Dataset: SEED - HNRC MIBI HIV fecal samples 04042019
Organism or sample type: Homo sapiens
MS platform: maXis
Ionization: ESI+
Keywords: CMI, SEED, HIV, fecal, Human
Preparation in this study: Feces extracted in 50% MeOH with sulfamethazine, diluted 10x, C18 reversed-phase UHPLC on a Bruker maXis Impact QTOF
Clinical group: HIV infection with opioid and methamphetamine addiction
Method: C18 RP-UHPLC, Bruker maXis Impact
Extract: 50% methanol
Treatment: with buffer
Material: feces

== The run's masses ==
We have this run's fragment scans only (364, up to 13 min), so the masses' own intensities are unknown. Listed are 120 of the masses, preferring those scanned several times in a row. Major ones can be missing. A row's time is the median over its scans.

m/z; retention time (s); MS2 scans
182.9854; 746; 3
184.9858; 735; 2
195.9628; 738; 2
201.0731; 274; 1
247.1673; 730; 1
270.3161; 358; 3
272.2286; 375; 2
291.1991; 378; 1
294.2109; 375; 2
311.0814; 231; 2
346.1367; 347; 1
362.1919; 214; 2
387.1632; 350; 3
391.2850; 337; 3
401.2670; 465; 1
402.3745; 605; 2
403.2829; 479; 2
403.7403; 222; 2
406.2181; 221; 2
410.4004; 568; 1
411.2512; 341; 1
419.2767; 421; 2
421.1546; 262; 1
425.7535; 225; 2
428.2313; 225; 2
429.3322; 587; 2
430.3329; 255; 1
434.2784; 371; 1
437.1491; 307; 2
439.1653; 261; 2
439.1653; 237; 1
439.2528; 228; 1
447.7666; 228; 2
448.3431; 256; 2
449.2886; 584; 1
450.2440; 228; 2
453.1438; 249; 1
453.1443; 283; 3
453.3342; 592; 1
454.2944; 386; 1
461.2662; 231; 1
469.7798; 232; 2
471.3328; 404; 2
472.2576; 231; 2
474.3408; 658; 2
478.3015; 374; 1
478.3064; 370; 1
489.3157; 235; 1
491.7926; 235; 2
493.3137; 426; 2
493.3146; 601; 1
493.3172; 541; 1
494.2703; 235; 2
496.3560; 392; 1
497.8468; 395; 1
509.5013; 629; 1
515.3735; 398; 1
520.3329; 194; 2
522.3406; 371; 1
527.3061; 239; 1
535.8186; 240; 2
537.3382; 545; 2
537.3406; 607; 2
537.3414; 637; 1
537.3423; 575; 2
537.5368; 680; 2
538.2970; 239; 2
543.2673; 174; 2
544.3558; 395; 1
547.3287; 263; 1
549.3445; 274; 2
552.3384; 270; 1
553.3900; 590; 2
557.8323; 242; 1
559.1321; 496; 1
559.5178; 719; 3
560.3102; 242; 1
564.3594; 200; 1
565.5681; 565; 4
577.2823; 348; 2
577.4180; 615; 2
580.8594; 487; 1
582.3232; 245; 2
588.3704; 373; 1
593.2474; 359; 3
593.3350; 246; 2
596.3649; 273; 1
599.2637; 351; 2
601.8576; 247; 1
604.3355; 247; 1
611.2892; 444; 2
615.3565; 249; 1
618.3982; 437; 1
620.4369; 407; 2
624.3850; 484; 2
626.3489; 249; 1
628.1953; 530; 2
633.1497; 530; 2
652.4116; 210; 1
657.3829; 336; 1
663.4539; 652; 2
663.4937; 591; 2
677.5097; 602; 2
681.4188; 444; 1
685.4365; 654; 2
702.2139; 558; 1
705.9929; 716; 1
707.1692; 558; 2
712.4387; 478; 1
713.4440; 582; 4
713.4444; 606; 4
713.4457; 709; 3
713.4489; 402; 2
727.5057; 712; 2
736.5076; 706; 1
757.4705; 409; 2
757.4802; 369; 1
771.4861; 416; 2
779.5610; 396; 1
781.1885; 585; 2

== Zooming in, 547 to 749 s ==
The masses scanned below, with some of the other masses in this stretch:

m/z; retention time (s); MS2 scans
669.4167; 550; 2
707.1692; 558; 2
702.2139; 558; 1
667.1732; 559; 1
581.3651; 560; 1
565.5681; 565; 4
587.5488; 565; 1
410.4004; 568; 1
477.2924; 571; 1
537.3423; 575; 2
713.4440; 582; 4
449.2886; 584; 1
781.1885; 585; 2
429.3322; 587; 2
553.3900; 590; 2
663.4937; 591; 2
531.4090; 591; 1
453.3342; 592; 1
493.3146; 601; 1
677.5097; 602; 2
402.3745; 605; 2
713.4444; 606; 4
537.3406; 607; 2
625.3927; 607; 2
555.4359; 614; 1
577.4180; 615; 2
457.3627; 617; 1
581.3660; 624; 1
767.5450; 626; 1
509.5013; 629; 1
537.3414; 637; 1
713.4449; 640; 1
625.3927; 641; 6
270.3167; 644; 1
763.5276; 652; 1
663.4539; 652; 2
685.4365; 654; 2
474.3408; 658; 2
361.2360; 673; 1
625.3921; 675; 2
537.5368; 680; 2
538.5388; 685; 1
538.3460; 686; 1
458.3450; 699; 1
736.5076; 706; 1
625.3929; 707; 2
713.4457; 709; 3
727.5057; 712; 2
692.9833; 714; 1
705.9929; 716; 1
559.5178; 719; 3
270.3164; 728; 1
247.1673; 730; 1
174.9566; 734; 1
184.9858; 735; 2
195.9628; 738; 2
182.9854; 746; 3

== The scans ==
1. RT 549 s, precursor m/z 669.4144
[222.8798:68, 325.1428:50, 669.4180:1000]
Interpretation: Reads as siloxane background ion. A better scan would help confirm this. Estimated probability 0.86.

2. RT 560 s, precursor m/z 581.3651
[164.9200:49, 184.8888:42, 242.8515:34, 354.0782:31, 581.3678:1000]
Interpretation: Ion formula probably C30H54NaO9+. Another ion of the same compound would help confirm this.

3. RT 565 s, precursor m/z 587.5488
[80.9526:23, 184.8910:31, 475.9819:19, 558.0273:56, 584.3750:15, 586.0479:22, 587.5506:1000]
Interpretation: The ion is C36H72N2NaO2+. Another ion of the same compound would help confirm this.

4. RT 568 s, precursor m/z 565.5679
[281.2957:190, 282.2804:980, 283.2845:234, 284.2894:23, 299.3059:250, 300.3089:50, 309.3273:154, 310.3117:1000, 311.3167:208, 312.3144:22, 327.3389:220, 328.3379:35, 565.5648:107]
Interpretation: Likely N-[2-(hexadecanoylamino)ethyl]octadecanamide, CCCCCCCCCCCCCCCCCC(=O)NCCNC(=O)CCCCCCCCCCCCCCC or a close isomer (C36H72N2O2, [M+H]+). Estimated probability 0.73.
Assigned peaks:
- 281.2957 = C18H37N2+
- 282.2804 = C18H36NO+
- 299.3059 = C18H39N2O+
- 309.3273 = C20H41N2+
- 310.3117 = C20H40NO+
- 327.3389 = C20H43N2O+
- 565.5648 = C36H73N2O2+ (precursor)

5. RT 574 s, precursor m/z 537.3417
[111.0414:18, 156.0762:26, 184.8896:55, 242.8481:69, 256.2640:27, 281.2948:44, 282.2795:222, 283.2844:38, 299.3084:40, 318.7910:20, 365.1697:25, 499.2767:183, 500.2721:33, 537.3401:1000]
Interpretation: Ion formula probably C28H50NaO8+. Another ion of the same compound would help confirm this.

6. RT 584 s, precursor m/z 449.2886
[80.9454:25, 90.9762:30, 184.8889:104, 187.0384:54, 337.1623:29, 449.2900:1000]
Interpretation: Ion formula probably C24H42NaO6+. Another ion of the same compound would help confirm this.

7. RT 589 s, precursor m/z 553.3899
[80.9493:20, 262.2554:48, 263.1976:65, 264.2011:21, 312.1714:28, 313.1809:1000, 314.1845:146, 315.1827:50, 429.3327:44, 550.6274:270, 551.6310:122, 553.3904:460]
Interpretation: Ion formula probably C30H58NaO5S+. Estimated probability 0.71.
Assigned peaks:
- 263.1976 = C15H28NaO2+
- 313.1809 = C15H30NaO3S+
- 553.3904 = C30H58NaO5S+ (precursor)
Candidates for C30H58O5S [M+Na]+, with the chance of each:
- 37% Didodecyl 3,3'-sulphinylbispropionate, CCCCCCCCCCCCOC(=O)CC[S+]([O-])CCC(=O)OCCCCCCCCCCCC
- 63% something else

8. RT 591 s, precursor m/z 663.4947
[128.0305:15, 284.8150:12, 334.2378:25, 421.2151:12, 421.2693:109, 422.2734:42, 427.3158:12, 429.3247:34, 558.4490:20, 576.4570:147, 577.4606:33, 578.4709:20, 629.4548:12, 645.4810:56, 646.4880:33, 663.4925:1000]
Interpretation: The ion is C36H68N2NaO7+. Estimated probability 1.00. Likely class: Carboxylic acids and derivatives.
Assigned peaks:
- 334.2378 = C20H32NO3+
- 421.2693 = C21H38N2NaO5+
- 558.4490 = C33H61NNaO4+
- 645.4810 = C36H66N2NaO6+
- 646.4880 = C36H67N2NaO6+•
- 663.4925 = C36H68N2NaO7+ (precursor)

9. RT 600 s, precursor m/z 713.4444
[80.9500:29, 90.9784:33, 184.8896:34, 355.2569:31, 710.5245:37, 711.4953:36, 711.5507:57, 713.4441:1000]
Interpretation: The ion is C36H66NaO12+. Another ion of the same compound would help confirm this.

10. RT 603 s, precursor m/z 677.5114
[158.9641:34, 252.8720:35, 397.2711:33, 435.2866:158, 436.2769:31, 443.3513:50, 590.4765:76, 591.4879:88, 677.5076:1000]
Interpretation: Ion formula probably C37H70N2NaO7+. A better scan would help confirm this.

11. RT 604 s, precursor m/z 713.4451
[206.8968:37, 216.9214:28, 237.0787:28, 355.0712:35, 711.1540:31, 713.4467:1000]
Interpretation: Ion formula probably C36H66NaO12+. Another ion of the same compound would help confirm this.

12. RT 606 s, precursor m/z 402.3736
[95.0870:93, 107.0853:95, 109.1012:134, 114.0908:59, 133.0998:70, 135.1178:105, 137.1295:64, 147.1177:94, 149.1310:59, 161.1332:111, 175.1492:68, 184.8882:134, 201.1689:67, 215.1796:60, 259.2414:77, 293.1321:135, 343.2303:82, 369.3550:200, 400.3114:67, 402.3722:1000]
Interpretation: Ion formula probably C27H48NO+.

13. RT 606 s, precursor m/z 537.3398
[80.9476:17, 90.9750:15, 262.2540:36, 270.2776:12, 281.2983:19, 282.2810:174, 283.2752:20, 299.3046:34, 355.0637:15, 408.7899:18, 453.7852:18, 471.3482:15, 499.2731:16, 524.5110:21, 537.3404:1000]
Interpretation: Ion formula probably C28H50NaO8+. Another ion of the same compound would help confirm this.

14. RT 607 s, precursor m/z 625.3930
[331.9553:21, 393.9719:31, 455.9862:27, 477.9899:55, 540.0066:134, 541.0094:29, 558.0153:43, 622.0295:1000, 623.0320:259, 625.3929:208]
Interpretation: Ion formula probably C34H57O10+. This spectrum alone may not be enough to confirm it. Much of the strong signal is not assigned to this ion.

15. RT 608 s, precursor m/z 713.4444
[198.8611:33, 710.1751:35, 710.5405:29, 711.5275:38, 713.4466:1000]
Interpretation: Ion formula probably C36H66NaO12+. Another ion of the same compound would help confirm this.

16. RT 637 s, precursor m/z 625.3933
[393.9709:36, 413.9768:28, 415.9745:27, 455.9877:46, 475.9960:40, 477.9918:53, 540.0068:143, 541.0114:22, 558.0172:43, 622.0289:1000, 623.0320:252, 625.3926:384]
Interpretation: Ion formula probably C32H58NaO10+. Another ion of the same compound would help confirm this. Much of the strong signal is not assigned to this ion.

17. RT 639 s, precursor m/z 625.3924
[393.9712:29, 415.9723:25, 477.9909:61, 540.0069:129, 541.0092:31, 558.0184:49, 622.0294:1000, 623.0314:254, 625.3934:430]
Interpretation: Ion formula probably C32H58NaO10+. Another ion of the same compound would help confirm this. Much of the strong signal is not assigned to this ion.

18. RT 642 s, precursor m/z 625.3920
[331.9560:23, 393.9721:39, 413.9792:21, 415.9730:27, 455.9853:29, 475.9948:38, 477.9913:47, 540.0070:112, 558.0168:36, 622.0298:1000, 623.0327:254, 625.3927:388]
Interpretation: Ion formula probably C34H57O10+. This spectrum alone may not be enough to confirm it. Much of the strong signal is not assigned to this ion.

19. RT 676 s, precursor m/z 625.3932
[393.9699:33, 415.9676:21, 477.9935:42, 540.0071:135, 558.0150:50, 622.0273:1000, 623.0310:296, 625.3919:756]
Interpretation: Ion formula probably C32H58NaO10+. Another ion of the same compound would help confirm this. Much of the strong signal is not assigned to this ion.

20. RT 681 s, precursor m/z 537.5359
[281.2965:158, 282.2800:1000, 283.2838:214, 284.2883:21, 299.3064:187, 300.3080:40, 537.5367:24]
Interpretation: Tentatively N-[2-(hexadecanoylamino)ethyl]hexadecanamide, CCCCCCCCCCCCCCCC(=O)NCCNC(=O)CCCCCCCCCCCCCCC or a related isomer (C34H68N2O2, [M+H]+). Estimated probability 0.68. Likely class: Fatty Acyls.
Assigned peaks:
- 281.2965 = C18H37N2+
- 282.2800 = C18H36NO+
- 299.3064 = C18H39N2O+
- 537.5367 = C34H69N2O2+ (precursor)

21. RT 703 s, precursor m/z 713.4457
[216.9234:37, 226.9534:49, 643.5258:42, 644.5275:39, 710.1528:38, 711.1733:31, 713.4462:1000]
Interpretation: Ion formula probably C36H66NaO12+. Another ion of the same compound would help confirm this.

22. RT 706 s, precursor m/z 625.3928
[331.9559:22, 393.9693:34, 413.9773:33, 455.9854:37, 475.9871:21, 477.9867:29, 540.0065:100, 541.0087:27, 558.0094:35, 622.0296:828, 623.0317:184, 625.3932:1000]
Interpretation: The ion is C32H58NaO10+. Another ion of the same compound would help confirm this. Much of the strong signal is not assigned to this ion.

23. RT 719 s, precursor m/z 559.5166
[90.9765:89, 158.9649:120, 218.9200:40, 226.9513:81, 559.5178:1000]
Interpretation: Reads as inorganic or metal-containing ion. Estimated probability 0.65.

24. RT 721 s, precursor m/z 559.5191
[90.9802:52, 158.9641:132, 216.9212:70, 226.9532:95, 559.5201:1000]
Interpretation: Reads as inorganic or metal-containing ion. Estimated probability 0.80.

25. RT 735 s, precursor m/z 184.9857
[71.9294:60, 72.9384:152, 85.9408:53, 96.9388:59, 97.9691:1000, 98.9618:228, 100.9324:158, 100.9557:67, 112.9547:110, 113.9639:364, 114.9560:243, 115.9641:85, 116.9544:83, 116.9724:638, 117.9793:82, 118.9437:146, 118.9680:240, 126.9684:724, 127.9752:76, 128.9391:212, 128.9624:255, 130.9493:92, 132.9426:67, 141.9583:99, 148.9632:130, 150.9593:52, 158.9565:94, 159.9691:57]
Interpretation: Reads as inorganic or metal-containing ion. Estimated probability 0.80.

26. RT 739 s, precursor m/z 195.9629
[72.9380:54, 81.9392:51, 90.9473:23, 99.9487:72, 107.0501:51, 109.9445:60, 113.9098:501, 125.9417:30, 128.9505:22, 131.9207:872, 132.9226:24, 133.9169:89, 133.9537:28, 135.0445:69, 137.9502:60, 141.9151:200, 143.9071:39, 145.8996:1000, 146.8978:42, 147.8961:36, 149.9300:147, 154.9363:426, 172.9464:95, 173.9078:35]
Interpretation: Reads as inorganic or metal-containing ion. Estimated probability 0.80.

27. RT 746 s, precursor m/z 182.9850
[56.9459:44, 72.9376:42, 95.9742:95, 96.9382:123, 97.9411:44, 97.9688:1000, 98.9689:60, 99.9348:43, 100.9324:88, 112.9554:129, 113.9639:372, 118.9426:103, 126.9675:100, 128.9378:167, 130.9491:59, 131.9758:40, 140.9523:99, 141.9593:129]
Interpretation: Reads as inorganic or metal-containing ion. Estimated probability 0.80.

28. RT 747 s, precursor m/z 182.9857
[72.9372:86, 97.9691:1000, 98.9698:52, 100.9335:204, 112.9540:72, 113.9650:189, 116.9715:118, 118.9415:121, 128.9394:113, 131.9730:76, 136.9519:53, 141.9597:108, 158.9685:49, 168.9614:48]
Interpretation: Reads as inorganic or metal-containing ion. Estimated probability 0.80.

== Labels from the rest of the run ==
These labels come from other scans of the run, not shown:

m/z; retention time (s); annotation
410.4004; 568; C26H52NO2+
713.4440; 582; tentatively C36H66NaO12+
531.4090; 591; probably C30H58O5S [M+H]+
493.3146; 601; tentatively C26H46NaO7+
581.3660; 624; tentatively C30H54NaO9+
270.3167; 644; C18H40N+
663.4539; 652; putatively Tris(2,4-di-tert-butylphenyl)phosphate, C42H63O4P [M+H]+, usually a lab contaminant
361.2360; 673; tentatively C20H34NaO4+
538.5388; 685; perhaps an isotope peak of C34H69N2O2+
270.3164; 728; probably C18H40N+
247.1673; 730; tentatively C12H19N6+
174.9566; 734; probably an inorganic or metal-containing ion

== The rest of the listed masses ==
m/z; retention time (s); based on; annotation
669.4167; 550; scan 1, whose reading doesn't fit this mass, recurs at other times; unknown (perhaps background, or a peak's tail)
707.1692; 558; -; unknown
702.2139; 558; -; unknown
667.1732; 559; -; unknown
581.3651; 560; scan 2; tentatively C30H54NaO9+
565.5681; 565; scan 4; likely N-[2-(hexadecanoylamino)ethyl]octadecanamide or an isomer, C36H72N2O2 [M+H]+, usually a lab contaminant
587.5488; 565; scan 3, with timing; probably [M+Na]+ of the molecule that gives 565.5681 (likely N-[2-(hexadecanoylamino)ethyl]octadecanamide or an isomer), usually a lab contaminant
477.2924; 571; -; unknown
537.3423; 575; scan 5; tentatively C28H50NaO8+
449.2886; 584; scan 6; tentatively C24H42NaO6+
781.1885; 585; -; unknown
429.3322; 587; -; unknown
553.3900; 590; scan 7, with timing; probably [M+Na]+ of the molecule that gives 531.4090 (C30H58O5S)
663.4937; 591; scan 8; C36H68N2NaO7+
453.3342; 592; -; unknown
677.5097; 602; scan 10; tentatively C37H70N2NaO7+
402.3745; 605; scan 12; tentatively C27H48NO+
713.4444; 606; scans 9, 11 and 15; probably C36H66NaO12+
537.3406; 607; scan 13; tentatively C28H50NaO8+
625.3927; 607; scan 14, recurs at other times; tentatively C34H57O10+ (the spectrum may be mixed) (perhaps background, or a peak's tail)
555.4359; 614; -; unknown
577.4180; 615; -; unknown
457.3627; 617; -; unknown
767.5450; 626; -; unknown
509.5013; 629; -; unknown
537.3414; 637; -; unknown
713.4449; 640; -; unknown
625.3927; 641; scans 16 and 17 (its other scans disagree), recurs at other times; tentatively C32H58NaO10+ (the spectrum may be mixed) (perhaps background, or a peak's tail)
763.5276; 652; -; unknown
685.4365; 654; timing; probably [M+Na]+ of the molecule that gives 663.4539 (putatively Tris(2,4-di-tert-butylphenyl)phosphate), usually a lab contaminant
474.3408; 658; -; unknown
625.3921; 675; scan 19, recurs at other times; tentatively C32H58NaO10+ (the spectrum may be mixed) (perhaps background, or a peak's tail)
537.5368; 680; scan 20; tentatively N-[2-(hexadecanoylamino)ethyl]hexadecanamide or an isomer, C34H68N2O2 [M+H]+, usually a lab contaminant
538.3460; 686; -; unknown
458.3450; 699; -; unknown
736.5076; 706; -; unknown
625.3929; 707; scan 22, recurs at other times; probably C32H58NaO10+ (the spectrum may be mixed) (perhaps background, or a peak's tail)
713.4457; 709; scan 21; tentatively C36H66NaO12+
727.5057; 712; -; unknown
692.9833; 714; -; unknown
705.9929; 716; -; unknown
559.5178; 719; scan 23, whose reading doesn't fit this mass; unknown
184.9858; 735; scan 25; probably an inorganic or metal-containing ion
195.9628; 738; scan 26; probably an inorganic or metal-containing ion
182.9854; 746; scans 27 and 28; probably an inorganic or metal-containing ion

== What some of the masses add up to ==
- At 565 s, 2 masses probably come from one molecule, likely N-[2-(hexadecanoylamino)ethyl]octadecanamide or an isomer (C36H72N2O2), usually a lab contaminant: 565.5681 [M+H]+ and 587.5488 [M+Na]+.
- At 591 s, 2 masses probably come from one molecule, C30H58O5S: 531.4090 [M+H]+ and 553.3900 [M+Na]+.
- At 652 s, 2 masses probably come from one molecule, putatively Tris(2,4-di-tert-butylphenyl)phosphate (C42H63O4P), usually a lab contaminant: 663.4539 [M+H]+ and 685.4365 [M+Na]+.